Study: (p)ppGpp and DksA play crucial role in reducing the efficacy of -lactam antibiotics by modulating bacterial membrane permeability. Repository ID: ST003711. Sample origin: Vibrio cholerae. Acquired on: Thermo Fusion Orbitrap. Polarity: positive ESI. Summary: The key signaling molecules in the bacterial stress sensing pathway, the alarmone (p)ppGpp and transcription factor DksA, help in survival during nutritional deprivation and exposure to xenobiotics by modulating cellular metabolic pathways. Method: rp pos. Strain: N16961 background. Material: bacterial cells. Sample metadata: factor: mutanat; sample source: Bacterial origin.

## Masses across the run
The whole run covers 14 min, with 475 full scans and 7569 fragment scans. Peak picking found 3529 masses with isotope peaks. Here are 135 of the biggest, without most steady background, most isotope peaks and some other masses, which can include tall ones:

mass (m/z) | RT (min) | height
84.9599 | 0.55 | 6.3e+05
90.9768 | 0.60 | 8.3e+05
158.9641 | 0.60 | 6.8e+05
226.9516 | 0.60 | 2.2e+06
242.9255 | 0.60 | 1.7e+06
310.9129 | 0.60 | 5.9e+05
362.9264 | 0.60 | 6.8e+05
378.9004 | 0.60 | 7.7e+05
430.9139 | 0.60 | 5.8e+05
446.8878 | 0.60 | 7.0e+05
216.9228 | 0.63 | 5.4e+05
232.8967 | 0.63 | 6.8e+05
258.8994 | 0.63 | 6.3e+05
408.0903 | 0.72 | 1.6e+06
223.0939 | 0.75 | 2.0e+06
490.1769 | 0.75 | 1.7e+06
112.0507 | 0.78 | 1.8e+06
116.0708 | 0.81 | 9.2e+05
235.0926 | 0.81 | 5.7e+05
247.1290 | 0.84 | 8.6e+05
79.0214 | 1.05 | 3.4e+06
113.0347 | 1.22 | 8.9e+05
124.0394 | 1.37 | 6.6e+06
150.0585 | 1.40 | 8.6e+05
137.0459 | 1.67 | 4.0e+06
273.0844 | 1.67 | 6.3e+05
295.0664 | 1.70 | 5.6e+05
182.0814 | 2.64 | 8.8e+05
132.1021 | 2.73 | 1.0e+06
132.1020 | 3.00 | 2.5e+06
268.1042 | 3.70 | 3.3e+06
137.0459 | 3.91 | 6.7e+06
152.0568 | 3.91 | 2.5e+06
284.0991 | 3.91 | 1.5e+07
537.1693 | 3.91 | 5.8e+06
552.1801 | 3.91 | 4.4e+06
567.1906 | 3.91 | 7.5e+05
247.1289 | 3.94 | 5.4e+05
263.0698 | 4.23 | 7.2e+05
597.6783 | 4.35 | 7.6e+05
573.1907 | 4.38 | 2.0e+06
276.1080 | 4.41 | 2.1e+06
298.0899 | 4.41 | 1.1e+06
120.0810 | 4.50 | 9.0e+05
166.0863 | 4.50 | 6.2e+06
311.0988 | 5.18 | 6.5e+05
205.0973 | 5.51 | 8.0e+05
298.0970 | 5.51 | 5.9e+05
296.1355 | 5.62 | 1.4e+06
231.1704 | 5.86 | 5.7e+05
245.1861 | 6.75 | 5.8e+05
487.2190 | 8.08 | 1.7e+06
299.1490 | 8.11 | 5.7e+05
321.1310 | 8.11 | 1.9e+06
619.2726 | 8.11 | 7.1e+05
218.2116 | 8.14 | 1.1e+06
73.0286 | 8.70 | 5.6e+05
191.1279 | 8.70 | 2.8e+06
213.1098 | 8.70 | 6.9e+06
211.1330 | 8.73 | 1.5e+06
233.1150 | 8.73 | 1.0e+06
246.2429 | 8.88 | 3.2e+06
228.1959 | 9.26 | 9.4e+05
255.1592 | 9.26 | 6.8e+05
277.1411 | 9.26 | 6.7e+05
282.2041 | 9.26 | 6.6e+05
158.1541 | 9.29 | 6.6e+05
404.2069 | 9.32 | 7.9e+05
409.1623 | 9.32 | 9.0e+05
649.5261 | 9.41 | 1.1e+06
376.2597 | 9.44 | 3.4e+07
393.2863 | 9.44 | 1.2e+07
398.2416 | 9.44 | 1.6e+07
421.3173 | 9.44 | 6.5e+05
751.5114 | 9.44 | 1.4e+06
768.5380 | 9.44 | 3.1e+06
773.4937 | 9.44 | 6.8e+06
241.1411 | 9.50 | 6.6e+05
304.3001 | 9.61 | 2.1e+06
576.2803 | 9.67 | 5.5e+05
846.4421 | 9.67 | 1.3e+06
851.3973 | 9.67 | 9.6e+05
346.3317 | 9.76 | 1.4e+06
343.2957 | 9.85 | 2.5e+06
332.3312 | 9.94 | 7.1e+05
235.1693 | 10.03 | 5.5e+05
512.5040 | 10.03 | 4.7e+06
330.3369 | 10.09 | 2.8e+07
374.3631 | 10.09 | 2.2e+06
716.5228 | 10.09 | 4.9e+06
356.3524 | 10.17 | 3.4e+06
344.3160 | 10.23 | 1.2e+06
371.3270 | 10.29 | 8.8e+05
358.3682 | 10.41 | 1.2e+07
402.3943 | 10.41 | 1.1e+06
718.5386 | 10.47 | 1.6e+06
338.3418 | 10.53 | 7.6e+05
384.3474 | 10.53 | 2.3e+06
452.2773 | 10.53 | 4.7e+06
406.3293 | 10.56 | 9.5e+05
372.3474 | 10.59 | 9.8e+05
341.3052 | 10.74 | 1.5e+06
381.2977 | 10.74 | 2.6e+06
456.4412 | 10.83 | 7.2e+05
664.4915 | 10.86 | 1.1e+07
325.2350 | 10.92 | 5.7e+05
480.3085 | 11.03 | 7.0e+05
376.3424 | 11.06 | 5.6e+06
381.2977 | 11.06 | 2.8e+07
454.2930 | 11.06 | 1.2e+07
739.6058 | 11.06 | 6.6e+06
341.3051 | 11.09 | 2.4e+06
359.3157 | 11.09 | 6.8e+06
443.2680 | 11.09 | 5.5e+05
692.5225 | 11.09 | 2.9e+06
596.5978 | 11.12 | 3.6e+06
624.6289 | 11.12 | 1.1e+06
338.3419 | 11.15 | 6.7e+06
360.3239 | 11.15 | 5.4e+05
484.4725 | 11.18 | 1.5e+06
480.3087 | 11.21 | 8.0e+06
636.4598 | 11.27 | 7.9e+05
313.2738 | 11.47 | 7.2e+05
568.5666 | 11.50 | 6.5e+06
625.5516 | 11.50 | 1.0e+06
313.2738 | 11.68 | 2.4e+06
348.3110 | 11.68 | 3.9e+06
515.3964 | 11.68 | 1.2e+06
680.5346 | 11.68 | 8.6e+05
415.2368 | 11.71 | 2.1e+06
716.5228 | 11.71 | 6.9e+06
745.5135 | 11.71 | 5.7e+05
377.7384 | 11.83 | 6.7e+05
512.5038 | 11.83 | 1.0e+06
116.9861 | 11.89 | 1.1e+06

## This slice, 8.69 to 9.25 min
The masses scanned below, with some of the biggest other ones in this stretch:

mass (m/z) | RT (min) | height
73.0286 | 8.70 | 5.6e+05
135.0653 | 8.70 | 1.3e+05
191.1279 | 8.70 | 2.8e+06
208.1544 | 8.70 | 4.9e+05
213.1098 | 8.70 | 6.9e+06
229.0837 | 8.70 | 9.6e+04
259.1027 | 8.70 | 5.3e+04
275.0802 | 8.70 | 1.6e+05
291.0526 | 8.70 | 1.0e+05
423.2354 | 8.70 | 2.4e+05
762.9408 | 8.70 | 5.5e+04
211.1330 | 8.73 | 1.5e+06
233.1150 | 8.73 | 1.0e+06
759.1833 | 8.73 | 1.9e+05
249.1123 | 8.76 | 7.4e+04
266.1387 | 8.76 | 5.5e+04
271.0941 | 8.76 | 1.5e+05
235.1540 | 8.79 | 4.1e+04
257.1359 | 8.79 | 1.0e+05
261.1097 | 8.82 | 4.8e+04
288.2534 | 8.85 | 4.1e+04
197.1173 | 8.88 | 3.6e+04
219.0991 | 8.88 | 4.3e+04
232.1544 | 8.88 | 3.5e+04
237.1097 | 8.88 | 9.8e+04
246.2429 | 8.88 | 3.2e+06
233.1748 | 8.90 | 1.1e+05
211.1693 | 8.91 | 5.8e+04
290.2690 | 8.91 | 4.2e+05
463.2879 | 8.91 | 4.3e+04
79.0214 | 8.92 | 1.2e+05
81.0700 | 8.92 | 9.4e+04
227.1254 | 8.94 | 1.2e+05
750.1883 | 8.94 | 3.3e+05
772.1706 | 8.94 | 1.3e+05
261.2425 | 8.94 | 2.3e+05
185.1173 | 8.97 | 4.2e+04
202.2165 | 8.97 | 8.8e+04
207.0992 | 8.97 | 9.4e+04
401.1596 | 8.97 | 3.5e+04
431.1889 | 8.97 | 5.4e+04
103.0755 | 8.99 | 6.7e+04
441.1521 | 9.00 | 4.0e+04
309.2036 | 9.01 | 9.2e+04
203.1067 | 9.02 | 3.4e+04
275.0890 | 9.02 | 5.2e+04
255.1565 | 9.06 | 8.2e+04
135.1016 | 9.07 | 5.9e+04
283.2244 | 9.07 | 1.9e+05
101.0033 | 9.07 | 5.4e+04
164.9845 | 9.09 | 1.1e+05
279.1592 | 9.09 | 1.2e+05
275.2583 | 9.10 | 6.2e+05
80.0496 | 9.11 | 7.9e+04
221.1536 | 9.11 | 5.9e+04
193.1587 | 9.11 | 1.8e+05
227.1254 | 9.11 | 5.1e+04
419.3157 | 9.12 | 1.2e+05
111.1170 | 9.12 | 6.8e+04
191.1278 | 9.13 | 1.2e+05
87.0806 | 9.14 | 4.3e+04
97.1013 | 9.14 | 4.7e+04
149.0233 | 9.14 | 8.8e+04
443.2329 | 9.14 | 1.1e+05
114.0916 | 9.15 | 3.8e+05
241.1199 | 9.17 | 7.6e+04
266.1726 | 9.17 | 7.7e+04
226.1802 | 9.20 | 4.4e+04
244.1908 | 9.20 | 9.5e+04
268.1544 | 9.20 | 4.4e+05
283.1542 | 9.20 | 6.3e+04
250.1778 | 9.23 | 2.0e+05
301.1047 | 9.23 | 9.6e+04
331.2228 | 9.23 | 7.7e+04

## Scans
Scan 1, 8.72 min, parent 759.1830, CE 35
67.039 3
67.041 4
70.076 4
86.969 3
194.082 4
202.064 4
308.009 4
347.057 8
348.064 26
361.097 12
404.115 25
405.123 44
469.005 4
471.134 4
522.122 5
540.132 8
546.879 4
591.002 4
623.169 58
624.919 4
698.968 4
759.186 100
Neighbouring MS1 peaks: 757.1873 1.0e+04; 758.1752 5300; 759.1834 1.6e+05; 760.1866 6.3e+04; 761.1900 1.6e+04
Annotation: Formula candidates: C41H31N2O13+ 0.10. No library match.

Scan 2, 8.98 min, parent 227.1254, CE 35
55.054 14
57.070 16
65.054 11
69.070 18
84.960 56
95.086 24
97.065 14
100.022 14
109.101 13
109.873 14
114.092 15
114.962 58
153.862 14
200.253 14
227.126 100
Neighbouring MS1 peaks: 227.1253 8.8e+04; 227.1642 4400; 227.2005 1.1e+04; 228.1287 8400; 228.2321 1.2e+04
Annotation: By mass alone: 69.070 C5H9+, 57.070 C4H9+, 55.054 C4H7+. Formula: undetermined. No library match.

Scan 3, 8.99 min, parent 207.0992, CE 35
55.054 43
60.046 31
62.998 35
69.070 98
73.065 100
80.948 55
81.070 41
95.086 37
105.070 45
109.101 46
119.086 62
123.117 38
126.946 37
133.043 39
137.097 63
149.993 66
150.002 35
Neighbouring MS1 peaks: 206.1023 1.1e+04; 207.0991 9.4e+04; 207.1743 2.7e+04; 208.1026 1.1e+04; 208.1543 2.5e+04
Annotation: Composition C10H16NaO3+; not identified further. This ion alone may not settle the call. Confidence 0.93.
Peaks: 55.054 C4H7+ | 69.070 C5H9+ | 73.065 C4H9O+ | 81.070 C6H9+ | 95.086 C7H11+ | 105.070 C8H9+ | 109.101 C8H13+ | 119.086 C9H11+ | 123.117 C9H15+ | 137.097 C9H13O+

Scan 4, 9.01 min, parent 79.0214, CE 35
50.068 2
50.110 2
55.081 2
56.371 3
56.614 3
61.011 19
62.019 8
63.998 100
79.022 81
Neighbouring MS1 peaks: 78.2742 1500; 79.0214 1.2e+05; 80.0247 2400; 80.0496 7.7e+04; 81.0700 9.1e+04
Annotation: Best structure, with high confidence: Dimethyl sulfoxide, C[S+](C)[O-] (C2H6OS, [M+H]+). Confidence 0.90.
Peaks: 61.011 C2H5S+ | 79.022 C2H7OS+ (precursor)
Possible structures for C2H6OS [M+H]+ (probability): Dimethyl sulfoxide, C[S+](C)[O-]: 0.90 | something else: 0.10

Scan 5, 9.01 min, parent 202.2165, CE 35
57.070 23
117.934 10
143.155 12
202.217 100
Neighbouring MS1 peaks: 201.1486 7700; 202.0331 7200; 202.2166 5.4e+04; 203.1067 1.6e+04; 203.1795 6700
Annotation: Tentative composition C12H28NO+. Confidence 0.90.
Peaks: 57.070 C4H9+ | 202.217 C12H28NO+ (precursor)

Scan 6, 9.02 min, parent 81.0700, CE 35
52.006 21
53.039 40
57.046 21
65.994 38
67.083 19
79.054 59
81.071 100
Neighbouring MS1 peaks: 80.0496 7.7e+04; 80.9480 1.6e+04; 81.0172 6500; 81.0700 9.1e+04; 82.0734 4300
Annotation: Composition C6H9+; not identified further. This scan alone may not settle the call.

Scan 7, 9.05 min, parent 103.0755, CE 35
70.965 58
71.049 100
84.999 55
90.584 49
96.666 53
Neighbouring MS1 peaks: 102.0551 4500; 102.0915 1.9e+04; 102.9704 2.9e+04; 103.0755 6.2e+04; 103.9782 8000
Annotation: Ion C5H11O2+, likely [M+H]+ of C5H10O2; structure open. Much of the strong signal is not assigned to this ion.

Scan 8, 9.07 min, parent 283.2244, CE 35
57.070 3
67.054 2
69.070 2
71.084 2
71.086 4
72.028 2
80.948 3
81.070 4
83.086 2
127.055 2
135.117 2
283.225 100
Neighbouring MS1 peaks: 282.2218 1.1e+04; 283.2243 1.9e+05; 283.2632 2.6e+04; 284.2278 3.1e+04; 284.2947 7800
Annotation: Ion C15H32NaO3+, likely [M+Na]+ of C15H32O3; structure open. This ion alone may not settle the call. Confidence 0.90.
Peaks: 57.070 C4H9+ | 67.054 C5H7+ | 69.070 C5H9+ | 71.086 C5H11+ | 81.070 C6H9+ | 83.086 C6H11+ | 135.117 C10H15+ | 283.225 C15H32NaO3+ (precursor)

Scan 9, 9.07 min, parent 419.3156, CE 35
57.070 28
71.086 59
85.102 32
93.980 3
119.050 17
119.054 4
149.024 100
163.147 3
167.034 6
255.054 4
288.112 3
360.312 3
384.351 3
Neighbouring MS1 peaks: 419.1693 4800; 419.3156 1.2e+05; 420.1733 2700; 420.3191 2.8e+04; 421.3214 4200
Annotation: Formula only (level 4): C26H42O4, [M+H]+.
Peaks: 57.070 C4H9+ | 71.086 C5H11+ | 85.102 C6H13+ | 119.050 C8H7O+ | 149.024 C8H5O3+ | 167.034 C8H7O4+

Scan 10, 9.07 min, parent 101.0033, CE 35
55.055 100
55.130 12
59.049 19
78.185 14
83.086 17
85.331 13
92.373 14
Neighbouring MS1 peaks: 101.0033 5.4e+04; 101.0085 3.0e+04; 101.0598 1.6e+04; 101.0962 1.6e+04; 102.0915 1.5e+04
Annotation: Composition C2H6NaOS+; not identified further. This ion alone may not settle the call. Much of the strong signal is not assigned to this ion. The spectrum may be mixed.

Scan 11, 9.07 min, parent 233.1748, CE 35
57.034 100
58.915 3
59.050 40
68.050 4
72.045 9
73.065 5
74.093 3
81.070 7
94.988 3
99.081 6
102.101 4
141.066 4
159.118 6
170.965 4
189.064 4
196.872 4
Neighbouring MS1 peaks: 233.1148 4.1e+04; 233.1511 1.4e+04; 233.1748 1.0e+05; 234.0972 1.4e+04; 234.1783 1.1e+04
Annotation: Composition C12H25O4+; not identified further. Confidence 0.98.
Peaks: 57.034 C3H5O+ | 59.050 C3H7O+ | 73.065 C4H9O+ | 81.070 C6H9+ | 99.081 C6H11O+
Possible structures (probability): C=CCOCC(C)OCC(C)OCC(C)O as [M+H]+: 0.05 | Tetrapropylene glycol, CC(O)COC(C)COC(C)COC(C)CO as [M+H-H2O]+: 0.05 | something else: 0.90

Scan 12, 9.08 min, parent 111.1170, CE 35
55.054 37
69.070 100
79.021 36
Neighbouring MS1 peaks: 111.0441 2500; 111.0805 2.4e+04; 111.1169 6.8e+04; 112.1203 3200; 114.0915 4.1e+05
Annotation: Composition C8H15+; not identified further. Confidence 1.00.
Peaks: 55.054 C4H7+ | 69.070 C5H9+

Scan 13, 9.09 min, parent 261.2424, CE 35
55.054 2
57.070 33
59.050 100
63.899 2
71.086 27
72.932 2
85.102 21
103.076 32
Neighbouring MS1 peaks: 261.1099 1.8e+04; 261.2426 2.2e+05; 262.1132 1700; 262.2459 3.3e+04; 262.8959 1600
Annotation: Ion C15H33O3+, likely [M+H]+ of C15H32O3; structure open. Confidence 0.97.
Peaks: 57.070 C4H9+ | 59.050 C3H7O+ | 71.086 C5H11+ | 85.102 C6H13+ | 103.076 C5H11O2+
Possible structures for C15H32O3 [M+H]+ (probability): 1-[2-(2-methoxyethoxy)ethoxy]decane, CCCCCCCCCCOCCOCCOC: 0.45 | something else: 0.55

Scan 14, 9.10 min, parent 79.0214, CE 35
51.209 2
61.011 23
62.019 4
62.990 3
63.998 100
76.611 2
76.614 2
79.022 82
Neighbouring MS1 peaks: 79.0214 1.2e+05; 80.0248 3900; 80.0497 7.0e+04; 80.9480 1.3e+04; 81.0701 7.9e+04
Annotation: Best structure, with high confidence: Dimethyl sulfoxide, C[S+](C)[O-] (C2H6OS, [M+H]+). Confidence 0.90.
Peaks: 61.011 C2H5S+ | 79.022 C2H7OS+ (precursor)
Possible structures for C2H6OS [M+H]+ (probability): Dimethyl sulfoxide, C[S+](C)[O-]: 0.90 | something else: 0.10

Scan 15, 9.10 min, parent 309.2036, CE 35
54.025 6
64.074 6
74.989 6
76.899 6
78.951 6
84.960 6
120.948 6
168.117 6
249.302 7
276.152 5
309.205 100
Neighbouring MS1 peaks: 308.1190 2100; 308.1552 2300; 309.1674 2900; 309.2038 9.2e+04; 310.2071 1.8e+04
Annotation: Tentative composition C16H30NaO4+. This scan alone may not settle the call.

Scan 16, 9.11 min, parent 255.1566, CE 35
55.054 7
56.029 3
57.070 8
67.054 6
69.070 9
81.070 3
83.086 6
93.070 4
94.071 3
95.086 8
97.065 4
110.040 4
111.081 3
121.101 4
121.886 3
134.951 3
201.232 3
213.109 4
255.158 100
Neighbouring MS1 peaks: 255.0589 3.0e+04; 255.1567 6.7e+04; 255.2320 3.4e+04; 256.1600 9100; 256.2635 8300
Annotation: Ion C12H24NaO4+, likely [M+Na]+ of C12H24O4; structure open. This scan alone may not settle the call. Confidence 0.70. The spectrum may be mixed.
Peaks: 55.054 C4H7+ | 57.070 C4H9+ | 67.054 C5H7+ | 69.070 C5H9+ | 81.070 C6H9+ | 83.086 C6H11+ | 93.070 C7H9+ | 95.086 C7H11+ | 97.065 C6H9O+ | 111.081 C7H11O+ | 121.101 C9H13+ | 255.158 C12H24NaO4+ (precursor)

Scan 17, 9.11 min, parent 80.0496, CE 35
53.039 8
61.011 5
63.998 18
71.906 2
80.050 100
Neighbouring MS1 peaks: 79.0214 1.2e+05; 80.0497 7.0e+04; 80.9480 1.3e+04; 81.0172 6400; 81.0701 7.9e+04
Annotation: Tentative composition C5H6N+.

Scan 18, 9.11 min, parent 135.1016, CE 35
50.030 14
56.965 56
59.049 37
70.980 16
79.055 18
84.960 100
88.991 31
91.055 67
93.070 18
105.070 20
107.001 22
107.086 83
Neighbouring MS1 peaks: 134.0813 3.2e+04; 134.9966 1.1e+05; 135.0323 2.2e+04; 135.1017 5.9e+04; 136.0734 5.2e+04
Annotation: Tentative composition C6H15O3+. Much of the strong signal is not assigned to this ion. The spectrum may be mixed.

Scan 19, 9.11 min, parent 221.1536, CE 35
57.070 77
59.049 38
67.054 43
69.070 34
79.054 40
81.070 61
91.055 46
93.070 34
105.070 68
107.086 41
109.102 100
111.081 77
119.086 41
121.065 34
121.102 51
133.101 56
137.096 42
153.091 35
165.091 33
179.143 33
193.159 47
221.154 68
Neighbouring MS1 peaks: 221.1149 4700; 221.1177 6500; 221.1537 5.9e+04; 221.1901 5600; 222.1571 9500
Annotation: Composition C14H21O2+; not identified further. Confidence 1.00.
Peaks: 57.070 C4H9+ | 59.049 C3H7O+ | 67.054 C5H7+ | 69.070 C5H9+ | 79.054 C6H7+ | 81.070 C6H9+ | 91.055 C7H7+ | 93.070 C7H9+ | 105.070 C8H9+ | 107.086 C8H11+ | 109.102 C8H13+ | 111.081 C7H11O+ | 119.086 C9H11+ | 121.065 C8H9O+ | 121.102 C9H13+ | 133.101 C10H13+ | 137.096 C9H13O+ | 153.091 C9H13O2+ | 165.091 C10H13O2+ | 193.159 C13H21O+ | 221.154 C14H21O2+ (precursor)

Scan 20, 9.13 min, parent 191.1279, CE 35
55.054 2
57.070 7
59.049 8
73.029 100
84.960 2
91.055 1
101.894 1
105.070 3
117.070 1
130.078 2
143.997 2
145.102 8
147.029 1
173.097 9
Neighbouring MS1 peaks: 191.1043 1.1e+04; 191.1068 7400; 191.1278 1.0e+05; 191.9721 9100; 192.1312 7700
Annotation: Ion C9H19O4+, likely [M+H]+ of C9H18O4; structure open. Confidence 0.92. Class: Carboxylic acids and derivatives.
Peaks: 57.070 C4H9+ | 59.049 C3H7O+ | 73.029 C3H5O2+
Possible structures for C9H18O4 [M+H]+ (probability): 2-(2-butoxyethoxy)ethyl formate, CCCCOCCOCCOC=O: 0.26 | something else: 0.74

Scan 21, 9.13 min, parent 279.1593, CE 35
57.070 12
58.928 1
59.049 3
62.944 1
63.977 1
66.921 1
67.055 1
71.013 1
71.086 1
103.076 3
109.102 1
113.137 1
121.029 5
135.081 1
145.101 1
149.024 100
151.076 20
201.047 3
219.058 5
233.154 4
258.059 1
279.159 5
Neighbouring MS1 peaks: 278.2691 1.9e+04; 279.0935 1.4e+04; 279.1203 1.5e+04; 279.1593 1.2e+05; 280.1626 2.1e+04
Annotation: [M+H]+ of C16H22O4; probably Dibutyl phthalate, CCCCOC(=O)c1ccccc1C(=O)OCCCC or a near isomer. Confidence 0.80.
Peaks: 57.070 C4H9+ | 121.029 C7H5O2+ | 149.024 C8H5O3+ | 151.076 C9H11O2+ | 279.159 C16H23O4+ (precursor)

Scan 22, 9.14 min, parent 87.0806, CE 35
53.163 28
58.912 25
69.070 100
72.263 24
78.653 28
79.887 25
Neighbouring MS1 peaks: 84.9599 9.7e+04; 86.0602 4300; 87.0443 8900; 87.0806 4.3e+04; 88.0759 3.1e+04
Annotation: Composition C5H11O+; not identified further. Much of the strong signal is not assigned to this ion.

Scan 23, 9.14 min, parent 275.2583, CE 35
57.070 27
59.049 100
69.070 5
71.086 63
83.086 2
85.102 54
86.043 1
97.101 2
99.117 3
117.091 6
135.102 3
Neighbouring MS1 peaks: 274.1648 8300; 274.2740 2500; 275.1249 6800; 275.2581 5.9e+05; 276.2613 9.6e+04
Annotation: Ion C16H35O3+, likely [M+H]+ of C16H34O3; structure open. Confidence 0.99.
Peaks: 57.070 C4H9+ | 59.049 C3H7O+ | 69.070 C5H9+ | 71.086 C5H11+ | 85.102 C6H13+ | 117.091 C6H13O2+
Possible structures for C16H34O3 [M+H]+ (probability): 1-(1-decoxypropan-2-yloxy)propan-2-ol, CCCCCCCCCCOCC(C)OCC(C)O: 0.11 | CC(C)CCCC(C)CCOCC(C)OCC(C)O (in silico): 0.08 | something else: 0.81

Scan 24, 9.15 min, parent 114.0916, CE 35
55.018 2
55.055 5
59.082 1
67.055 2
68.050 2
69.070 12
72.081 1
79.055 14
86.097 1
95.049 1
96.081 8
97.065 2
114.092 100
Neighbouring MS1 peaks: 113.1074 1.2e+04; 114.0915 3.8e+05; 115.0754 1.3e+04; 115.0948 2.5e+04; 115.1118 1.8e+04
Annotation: Composition C6H12NO+; not identified further. Confidence 1.00.
Peaks: 55.018 C3H3O+ | 55.055 C4H7+ | 67.055 C5H7+ | 68.050 C4H6N+ | 69.070 C5H9+ | 72.081 C4H10N+ | 79.055 C6H7+ | 86.097 C5H12N+ | 96.081 C6H10N+ | 97.065 C6H9O+ | 114.092 C6H12NO+ (precursor)

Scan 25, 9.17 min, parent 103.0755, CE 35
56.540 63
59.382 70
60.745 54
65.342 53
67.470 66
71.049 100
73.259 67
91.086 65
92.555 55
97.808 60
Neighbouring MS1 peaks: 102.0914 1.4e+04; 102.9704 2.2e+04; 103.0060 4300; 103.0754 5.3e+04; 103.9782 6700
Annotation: Composition C5H11O2+; not identified further. This scan alone may not settle the call. Much of the strong signal is not assigned to this ion.

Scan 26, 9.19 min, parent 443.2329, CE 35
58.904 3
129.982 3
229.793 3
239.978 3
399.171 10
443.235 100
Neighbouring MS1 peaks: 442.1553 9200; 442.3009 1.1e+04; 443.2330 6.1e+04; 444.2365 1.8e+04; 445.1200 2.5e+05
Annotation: Composition C28H31N2O3+; not identified further.

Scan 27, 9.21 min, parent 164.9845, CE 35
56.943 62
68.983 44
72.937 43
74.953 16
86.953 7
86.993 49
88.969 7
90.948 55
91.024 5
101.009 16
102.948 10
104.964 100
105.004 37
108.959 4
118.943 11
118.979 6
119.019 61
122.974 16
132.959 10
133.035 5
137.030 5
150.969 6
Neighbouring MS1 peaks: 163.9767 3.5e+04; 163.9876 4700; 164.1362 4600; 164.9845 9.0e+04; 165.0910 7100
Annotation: Reads as inorganic or metal-containing ion. Confidence 0.80.

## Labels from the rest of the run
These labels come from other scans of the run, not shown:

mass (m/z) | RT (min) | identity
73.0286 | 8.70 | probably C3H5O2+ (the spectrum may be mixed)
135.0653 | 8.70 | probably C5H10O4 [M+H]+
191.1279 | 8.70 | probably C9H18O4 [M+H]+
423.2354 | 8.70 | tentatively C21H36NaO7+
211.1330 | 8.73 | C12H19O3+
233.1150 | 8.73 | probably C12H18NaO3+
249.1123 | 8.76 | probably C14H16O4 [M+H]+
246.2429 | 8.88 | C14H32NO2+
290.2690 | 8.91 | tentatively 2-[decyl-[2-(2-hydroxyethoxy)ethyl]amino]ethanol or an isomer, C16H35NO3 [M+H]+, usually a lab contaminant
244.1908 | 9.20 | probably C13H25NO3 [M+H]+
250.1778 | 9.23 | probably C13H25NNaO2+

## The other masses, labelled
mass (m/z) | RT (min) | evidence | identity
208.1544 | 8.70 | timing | probably [M+NH4]+ of the molecule that gives 191.1279 (C9H18O4)
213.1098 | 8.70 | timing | probably [M+Na]+ of the molecule that gives 191.1279 (C9H18O4)
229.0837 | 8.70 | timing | probably [M+K]+ of the molecule that gives 191.1279 (C9H18O4)
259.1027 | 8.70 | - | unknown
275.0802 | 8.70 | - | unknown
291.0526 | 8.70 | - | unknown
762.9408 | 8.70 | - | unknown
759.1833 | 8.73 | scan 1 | unknown
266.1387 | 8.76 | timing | probably [M+NH4]+ of the molecule that gives 249.1123 (C14H16O4)
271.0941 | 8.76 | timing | probably [M+Na]+ of the molecule that gives 249.1123 (C14H16O4)
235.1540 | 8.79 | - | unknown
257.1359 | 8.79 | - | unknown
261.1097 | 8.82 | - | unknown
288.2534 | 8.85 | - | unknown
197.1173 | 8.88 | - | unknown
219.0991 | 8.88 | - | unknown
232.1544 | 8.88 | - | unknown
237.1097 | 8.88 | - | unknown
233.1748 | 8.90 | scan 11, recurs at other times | C12H25O4+ (perhaps background, or a peak's tail)
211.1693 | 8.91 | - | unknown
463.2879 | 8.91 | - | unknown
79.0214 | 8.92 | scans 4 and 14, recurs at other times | Dimethyl sulfoxide, C2H6OS [M+H]+, usually a lab contaminant (perhaps background, or a peak's tail)
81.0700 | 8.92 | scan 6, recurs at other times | probably C6H9+ (perhaps background, or a peak's tail)
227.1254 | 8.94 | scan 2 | unknown
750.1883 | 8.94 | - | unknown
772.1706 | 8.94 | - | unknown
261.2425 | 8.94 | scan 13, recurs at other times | probably C15H32O3 [M+H]+ (perhaps background, or a peak's tail)
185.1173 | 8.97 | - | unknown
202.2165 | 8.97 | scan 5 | tentatively C12H28NO+
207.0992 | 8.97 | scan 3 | probably C10H16NaO3+
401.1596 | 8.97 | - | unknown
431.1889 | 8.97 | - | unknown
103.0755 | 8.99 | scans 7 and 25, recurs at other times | probably C5H10O2 [M+H]+ (the spectrum may be mixed) (perhaps background, or a peak's tail)
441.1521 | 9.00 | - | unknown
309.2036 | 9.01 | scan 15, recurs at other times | tentatively C16H30NaO4+ (perhaps background, or a peak's tail)
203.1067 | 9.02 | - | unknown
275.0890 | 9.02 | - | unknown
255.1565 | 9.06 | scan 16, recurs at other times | probably C12H24O4 [M+Na]+ (the spectrum may be mixed) (perhaps background, or a peak's tail)
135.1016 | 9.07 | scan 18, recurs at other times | tentatively C6H15O3+ (the spectrum may be mixed) (perhaps background, or a peak's tail)
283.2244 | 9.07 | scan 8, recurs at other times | probably C15H32O3 [M+Na]+ (perhaps background, or a peak's tail)
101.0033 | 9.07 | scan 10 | probably C2H6NaOS+ (the spectrum may be mixed)
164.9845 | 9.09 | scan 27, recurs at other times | probably an inorganic or metal-containing ion (perhaps background, or a peak's tail)
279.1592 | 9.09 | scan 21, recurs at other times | likely Dibutyl phthalate or an isomer, C16H22O4 [M+H]+, usually a lab contaminant (perhaps background, or a peak's tail)
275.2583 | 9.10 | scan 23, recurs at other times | probably C16H34O3 [M+H]+ (perhaps background, or a peak's tail)
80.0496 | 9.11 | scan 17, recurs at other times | tentatively C5H6N+ (perhaps background, or a peak's tail)
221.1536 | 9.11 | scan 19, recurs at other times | C14H21O2+ (perhaps background, or a peak's tail)
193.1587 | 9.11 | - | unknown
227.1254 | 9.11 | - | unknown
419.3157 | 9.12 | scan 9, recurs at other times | probably C26H42O4 [M+H]+ (perhaps background, or a peak's tail)
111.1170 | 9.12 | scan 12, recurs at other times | C8H15+ (perhaps background, or a peak's tail)
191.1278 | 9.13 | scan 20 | probably C9H18O4 [M+H]+
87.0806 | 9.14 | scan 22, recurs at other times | probably C5H11O+ (the spectrum may be mixed) (perhaps background, or a peak's tail)
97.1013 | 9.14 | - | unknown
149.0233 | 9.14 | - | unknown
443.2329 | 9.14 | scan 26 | probably C28H31N2O3+
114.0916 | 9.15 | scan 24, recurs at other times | C6H12NO+ (perhaps background, or a peak's tail)
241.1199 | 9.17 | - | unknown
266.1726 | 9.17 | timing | probably [M+Na]+ of the molecule that gives 244.1908 (C13H25NO3)
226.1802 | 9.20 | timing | probably [M+H-H2O]+ of the molecule that gives 244.1908 (C13H25NO3)
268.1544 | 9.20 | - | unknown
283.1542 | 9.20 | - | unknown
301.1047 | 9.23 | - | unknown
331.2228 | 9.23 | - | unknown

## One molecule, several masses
- At 8.70 min, 4 masses probably come from one molecule, C9H18O4: 191.1279 [M+H]+, 213.1098 [M+Na]+, 208.1544 [M+NH4]+ and 229.0837 [M+K]+.
- At 8.76 min, 3 masses probably come from one molecule, C14H16O4: 249.1123 [M+H]+, 271.0941 [M+Na]+ and 266.1387 [M+NH4]+.
- At 9.20 min, 3 masses probably come from one molecule, C13H25NO3: 244.1908 [M+H]+, 266.1726 [M+Na]+ and 226.1802 [M+H-H2O]+.